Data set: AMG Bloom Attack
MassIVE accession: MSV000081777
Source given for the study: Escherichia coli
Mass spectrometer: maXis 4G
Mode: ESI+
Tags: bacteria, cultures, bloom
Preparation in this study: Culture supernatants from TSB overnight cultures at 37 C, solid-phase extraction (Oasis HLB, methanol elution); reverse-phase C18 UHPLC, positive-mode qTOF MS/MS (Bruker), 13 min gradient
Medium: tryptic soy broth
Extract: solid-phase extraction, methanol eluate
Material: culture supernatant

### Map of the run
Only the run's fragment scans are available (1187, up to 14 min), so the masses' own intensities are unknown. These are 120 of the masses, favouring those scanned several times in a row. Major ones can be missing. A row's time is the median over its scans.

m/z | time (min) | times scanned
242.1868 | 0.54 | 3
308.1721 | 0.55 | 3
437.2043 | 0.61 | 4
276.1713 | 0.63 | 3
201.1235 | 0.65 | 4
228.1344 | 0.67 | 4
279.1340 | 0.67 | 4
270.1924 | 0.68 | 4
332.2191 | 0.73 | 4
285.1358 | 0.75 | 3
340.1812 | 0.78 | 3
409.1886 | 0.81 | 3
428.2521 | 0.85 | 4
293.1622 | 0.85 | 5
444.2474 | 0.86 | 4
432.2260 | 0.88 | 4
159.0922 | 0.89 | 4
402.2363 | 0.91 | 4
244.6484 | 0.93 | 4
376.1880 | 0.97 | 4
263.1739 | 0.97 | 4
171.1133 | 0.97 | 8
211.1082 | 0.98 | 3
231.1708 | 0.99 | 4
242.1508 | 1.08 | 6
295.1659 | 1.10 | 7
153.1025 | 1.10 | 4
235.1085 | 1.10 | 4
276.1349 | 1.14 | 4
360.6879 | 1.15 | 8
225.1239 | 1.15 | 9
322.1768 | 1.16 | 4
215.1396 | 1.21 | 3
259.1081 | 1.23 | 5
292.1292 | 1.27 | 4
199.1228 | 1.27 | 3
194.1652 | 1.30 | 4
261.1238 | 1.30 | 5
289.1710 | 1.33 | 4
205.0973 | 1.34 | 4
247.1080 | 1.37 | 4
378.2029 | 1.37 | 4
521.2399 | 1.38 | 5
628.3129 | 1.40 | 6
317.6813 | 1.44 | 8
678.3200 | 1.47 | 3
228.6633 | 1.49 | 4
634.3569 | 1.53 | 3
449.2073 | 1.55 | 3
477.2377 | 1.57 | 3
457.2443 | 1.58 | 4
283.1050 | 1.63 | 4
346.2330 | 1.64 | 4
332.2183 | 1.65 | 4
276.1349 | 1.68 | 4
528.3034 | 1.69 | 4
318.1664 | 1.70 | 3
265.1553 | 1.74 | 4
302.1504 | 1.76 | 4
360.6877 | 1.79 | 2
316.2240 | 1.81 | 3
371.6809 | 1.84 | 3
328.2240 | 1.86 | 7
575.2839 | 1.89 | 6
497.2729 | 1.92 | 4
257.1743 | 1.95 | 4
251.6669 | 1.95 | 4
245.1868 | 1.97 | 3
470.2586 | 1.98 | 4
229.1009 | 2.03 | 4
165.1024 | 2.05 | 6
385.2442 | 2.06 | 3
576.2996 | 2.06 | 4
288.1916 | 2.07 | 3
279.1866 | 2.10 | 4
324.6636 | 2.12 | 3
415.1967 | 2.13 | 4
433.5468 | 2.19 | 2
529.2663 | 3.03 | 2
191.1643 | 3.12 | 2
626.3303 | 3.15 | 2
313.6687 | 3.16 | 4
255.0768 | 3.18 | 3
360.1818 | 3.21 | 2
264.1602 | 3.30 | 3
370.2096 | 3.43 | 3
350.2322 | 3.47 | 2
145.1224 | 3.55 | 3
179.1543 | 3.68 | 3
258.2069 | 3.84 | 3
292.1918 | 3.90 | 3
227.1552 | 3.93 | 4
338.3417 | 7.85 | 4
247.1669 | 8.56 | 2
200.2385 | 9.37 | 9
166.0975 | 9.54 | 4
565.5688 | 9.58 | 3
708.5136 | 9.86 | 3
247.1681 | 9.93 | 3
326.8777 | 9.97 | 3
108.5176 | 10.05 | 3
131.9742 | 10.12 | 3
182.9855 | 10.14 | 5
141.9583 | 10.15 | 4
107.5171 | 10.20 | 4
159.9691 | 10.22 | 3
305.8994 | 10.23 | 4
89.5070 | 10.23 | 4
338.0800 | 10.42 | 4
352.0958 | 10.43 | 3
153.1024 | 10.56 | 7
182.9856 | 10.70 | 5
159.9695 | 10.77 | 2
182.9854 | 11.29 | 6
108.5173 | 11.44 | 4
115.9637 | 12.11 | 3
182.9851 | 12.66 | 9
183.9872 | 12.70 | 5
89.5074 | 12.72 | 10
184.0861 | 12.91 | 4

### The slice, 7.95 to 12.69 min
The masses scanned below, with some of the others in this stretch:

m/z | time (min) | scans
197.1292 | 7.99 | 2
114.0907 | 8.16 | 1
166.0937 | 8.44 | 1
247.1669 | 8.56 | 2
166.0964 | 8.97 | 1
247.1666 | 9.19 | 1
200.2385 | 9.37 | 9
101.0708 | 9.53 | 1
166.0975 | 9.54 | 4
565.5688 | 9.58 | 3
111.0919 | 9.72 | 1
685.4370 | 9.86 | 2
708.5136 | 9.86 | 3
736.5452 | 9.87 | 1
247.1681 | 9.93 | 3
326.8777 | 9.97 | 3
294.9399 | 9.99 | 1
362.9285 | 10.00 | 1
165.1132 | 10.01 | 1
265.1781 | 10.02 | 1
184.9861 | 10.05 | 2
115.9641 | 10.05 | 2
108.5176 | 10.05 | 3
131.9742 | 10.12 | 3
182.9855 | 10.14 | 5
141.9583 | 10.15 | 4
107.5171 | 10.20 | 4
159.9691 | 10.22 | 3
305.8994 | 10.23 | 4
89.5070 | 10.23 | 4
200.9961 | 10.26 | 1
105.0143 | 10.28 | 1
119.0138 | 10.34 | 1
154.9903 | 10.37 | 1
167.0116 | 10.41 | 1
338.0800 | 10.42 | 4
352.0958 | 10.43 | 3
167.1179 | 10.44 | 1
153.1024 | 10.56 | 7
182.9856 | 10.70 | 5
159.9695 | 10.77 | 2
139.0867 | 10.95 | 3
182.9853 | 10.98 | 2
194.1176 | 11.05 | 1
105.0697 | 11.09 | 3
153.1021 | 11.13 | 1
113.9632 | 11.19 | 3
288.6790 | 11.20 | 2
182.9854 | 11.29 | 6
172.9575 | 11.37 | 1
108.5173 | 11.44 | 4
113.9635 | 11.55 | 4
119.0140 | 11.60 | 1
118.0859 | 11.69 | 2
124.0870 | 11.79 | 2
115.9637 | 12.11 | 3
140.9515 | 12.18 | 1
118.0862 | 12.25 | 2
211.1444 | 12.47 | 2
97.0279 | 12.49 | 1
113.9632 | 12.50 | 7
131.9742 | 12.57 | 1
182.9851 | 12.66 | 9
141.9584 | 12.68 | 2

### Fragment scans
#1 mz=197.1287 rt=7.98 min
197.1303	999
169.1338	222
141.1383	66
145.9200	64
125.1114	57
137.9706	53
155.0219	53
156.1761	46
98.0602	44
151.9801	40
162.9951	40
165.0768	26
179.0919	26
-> Tentative composition C10H17N2O2+.

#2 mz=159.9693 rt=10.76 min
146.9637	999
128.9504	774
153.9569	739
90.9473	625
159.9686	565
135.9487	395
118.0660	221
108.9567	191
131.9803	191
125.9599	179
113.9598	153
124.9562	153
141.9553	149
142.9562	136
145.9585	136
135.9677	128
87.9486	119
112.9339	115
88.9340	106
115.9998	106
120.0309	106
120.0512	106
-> Reads as inorganic or metal-containing ion.

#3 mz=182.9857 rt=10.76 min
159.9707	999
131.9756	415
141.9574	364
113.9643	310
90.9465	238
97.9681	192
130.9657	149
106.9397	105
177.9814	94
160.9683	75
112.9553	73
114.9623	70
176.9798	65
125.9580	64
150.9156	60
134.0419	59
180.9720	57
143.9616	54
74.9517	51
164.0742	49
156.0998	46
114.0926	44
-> Reads as inorganic or metal-containing ion. A better scan would help confirm this.

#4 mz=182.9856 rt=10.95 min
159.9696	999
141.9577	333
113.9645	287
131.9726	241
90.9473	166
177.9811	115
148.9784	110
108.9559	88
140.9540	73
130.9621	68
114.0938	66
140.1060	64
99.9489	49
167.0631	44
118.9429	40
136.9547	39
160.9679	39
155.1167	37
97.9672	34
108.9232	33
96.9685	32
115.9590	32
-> Reads as inorganic or metal-containing ion.

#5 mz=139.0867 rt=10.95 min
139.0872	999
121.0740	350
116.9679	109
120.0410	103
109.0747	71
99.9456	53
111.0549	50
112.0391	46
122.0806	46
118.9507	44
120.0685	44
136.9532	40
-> Ion formula C7H11N2O+; adduct and structure open. A better scan would help confirm this.

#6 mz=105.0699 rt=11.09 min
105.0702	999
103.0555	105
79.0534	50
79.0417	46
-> Ion formula C8H9+; adduct and structure open.

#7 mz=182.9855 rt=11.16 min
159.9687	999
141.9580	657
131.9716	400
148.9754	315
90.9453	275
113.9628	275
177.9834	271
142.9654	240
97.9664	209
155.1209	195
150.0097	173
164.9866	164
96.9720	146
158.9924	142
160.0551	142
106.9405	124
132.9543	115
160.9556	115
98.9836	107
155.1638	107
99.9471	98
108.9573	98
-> Reads as inorganic or metal-containing ion. A better scan would help confirm this.

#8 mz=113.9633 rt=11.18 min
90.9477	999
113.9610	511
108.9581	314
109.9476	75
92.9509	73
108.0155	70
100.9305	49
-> Reads as inorganic or metal-containing ion.

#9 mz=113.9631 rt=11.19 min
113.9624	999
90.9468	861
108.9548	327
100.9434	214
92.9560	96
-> Likely iron adduct ion: FeC2H4NO+. A better scan would help confirm this.

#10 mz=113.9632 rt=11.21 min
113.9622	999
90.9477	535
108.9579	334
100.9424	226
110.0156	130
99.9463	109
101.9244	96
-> Reads as inorganic or metal-containing ion.

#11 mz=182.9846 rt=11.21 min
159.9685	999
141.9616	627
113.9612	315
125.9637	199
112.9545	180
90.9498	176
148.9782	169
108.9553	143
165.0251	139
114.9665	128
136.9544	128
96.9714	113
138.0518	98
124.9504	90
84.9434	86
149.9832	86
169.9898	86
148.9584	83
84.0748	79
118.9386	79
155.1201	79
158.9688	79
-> Reads as inorganic or metal-containing ion. A better scan would help confirm this.

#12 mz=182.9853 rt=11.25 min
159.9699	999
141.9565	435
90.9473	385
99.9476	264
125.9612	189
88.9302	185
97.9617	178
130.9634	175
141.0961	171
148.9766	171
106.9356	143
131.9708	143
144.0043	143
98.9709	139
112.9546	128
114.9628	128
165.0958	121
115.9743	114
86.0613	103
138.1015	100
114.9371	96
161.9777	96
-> Reads as inorganic or metal-containing ion. A better scan would help confirm this.

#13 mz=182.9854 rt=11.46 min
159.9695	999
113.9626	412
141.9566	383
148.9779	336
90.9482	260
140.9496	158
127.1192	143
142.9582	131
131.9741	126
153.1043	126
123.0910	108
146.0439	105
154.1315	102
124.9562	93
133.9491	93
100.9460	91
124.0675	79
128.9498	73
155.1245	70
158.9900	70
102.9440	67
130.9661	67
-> Reads as inorganic or metal-containing ion. A better scan would help confirm this.

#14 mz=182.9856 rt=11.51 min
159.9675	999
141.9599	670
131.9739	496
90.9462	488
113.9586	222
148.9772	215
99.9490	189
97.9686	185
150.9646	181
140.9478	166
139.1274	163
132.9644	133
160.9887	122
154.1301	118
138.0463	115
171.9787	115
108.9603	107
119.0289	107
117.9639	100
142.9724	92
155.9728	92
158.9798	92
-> Reads as inorganic or metal-containing ion.

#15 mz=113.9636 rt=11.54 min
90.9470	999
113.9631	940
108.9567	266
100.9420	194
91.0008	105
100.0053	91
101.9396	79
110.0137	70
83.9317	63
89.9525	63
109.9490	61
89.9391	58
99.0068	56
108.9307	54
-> Reads as inorganic or metal-containing ion.

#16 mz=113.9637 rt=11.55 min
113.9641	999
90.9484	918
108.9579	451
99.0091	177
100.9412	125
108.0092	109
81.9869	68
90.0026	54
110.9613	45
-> Reads as inorganic or metal-containing ion.

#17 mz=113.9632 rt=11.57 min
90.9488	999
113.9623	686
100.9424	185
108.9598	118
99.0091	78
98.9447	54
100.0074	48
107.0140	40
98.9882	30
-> Reads as inorganic or metal-containing ion.

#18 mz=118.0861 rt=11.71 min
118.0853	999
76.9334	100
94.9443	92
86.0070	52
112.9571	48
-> Ion formula C5H12NO2+; adduct and structure open. A better scan would help confirm this.

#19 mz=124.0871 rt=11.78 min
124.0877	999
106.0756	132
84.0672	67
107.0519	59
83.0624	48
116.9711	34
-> Tentative composition C6H10N3+.

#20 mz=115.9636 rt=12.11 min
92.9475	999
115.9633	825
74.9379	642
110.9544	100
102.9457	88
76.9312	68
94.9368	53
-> Reads as inorganic or metal-containing ion.

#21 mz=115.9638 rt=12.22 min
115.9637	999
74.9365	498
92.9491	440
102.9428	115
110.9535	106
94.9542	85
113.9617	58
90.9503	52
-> Reads as inorganic or metal-containing ion.

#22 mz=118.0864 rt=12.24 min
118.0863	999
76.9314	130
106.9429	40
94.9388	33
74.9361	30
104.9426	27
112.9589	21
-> Tentative composition C5H12NO2+. A better scan would help confirm this.

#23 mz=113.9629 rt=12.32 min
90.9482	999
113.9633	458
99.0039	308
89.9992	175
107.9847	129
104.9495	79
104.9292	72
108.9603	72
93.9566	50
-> Reads as inorganic or metal-containing ion.

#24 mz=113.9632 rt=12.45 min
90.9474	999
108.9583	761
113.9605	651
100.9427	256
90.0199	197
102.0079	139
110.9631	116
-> Reads as inorganic or metal-containing ion.

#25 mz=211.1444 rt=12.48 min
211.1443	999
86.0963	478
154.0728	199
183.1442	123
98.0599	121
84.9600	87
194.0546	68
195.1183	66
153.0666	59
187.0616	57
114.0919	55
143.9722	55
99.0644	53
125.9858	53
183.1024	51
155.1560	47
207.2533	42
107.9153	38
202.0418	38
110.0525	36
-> Tentatively Cyclo(proline-leucine), CC(C)CC1NC(=O)C2CCCN2C1=O or a related isomer (C11H18N2O2, [M+H]+). Likely class: Carboxylic acids and derivatives.
Peaks:
- 211.1443 C11H19N2O2+ precursor
- 155.1560 C9H19N2+ (C2O2 lost)
- 153.0666 C7H9N2O2+ (C4H10 lost)
- 114.0919 C6H12NO+ (C5H7NO lost)
- 98.0599 C5H8NO+
- 86.0963 C5H12N+
Structure candidates for C11H18N2O2 [M+H]+, most likely first:
- Cyclo(proline-leucine), CC(C)CC1NC(=O)C2CCCN2C1=O (0.43)
- CCCCC1NC(=O)C2CCCN2C1=O (0.03)
- none of these (0.54)

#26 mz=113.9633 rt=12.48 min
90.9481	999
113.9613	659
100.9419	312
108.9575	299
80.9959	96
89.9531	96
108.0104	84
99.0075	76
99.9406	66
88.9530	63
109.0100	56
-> Reads as inorganic or metal-containing ion.

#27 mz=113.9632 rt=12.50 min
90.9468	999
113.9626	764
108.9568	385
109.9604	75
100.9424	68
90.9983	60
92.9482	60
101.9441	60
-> Reads as inorganic or metal-containing ion.

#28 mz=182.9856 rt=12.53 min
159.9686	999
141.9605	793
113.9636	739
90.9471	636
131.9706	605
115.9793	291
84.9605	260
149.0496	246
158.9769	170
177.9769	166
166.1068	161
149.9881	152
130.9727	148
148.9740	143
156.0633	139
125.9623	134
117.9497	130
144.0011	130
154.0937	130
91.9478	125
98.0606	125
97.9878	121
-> Reads as inorganic or metal-containing ion. A better scan would help confirm this.

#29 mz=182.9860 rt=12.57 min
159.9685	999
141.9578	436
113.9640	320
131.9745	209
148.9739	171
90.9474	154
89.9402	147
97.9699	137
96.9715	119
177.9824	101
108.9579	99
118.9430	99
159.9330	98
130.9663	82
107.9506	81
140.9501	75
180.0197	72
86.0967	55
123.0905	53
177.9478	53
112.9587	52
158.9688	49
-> Reads as inorganic or metal-containing ion.

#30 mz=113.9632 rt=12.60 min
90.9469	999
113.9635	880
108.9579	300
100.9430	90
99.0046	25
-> Reads as inorganic or metal-containing ion.

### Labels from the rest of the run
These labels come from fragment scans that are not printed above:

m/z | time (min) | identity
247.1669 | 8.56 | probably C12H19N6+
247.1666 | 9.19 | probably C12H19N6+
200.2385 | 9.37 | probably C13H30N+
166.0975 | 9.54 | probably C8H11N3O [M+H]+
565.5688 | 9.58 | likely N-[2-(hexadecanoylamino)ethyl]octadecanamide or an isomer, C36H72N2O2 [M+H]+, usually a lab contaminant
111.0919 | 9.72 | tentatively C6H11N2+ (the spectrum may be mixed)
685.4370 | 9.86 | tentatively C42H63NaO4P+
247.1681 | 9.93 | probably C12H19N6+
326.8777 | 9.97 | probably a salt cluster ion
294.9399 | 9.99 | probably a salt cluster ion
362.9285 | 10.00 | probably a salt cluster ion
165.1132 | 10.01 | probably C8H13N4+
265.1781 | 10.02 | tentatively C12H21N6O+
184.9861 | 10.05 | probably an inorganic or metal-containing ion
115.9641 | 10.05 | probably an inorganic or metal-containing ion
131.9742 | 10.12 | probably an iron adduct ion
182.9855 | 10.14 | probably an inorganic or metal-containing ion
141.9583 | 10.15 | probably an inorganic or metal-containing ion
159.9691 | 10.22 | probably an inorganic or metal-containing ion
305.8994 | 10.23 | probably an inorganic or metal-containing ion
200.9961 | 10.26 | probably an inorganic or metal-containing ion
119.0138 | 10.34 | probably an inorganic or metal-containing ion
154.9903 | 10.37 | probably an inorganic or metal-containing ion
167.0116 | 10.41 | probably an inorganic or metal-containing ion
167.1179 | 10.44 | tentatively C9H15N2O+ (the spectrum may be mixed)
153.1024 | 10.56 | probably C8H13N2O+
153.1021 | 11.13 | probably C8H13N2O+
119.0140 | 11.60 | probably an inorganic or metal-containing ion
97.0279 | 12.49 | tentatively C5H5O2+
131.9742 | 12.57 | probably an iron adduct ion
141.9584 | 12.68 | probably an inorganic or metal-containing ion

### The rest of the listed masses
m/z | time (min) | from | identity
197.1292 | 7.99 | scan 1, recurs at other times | tentatively C10H17N2O2+ (perhaps background, or a peak's tail)
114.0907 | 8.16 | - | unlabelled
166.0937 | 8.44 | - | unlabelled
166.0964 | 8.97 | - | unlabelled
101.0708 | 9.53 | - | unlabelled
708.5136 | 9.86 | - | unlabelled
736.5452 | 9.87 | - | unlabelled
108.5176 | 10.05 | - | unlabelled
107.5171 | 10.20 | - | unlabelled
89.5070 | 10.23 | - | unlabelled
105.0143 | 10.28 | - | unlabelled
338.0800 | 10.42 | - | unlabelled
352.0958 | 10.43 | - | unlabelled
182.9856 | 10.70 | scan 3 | probably an inorganic or metal-containing ion
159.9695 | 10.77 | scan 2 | probably an inorganic or metal-containing ion
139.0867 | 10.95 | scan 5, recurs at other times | probably C7H11N2O+ (perhaps background, or a peak's tail)
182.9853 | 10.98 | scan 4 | probably an inorganic or metal-containing ion
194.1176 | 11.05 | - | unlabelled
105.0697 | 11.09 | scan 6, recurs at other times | probably C8H9+ (perhaps background, or a peak's tail)
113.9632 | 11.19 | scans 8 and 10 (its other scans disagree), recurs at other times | probably an inorganic or metal-containing ion (perhaps background, or a peak's tail)
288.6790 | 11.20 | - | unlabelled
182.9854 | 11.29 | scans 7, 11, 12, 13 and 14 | probably an inorganic or metal-containing ion
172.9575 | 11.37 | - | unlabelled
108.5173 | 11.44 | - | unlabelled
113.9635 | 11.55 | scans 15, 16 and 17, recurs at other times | probably an inorganic or metal-containing ion (perhaps background, or a peak's tail)
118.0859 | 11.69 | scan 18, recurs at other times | probably C5H12NO2+ (perhaps background, or a peak's tail)
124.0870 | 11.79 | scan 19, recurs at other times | tentatively C6H10N3+ (perhaps background, or a peak's tail)
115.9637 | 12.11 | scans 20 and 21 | probably an inorganic or metal-containing ion
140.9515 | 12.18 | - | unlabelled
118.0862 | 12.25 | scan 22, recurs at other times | tentatively C5H12NO2+ (perhaps background, or a peak's tail)
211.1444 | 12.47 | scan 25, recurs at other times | tentatively Cyclo(proline-leucine) or an isomer, C11H18N2O2 [M+H]+ (perhaps background, or a peak's tail)
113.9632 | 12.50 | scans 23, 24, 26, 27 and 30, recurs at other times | probably an inorganic or metal-containing ion (perhaps background, or a peak's tail)
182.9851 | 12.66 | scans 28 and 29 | probably an inorganic or metal-containing ion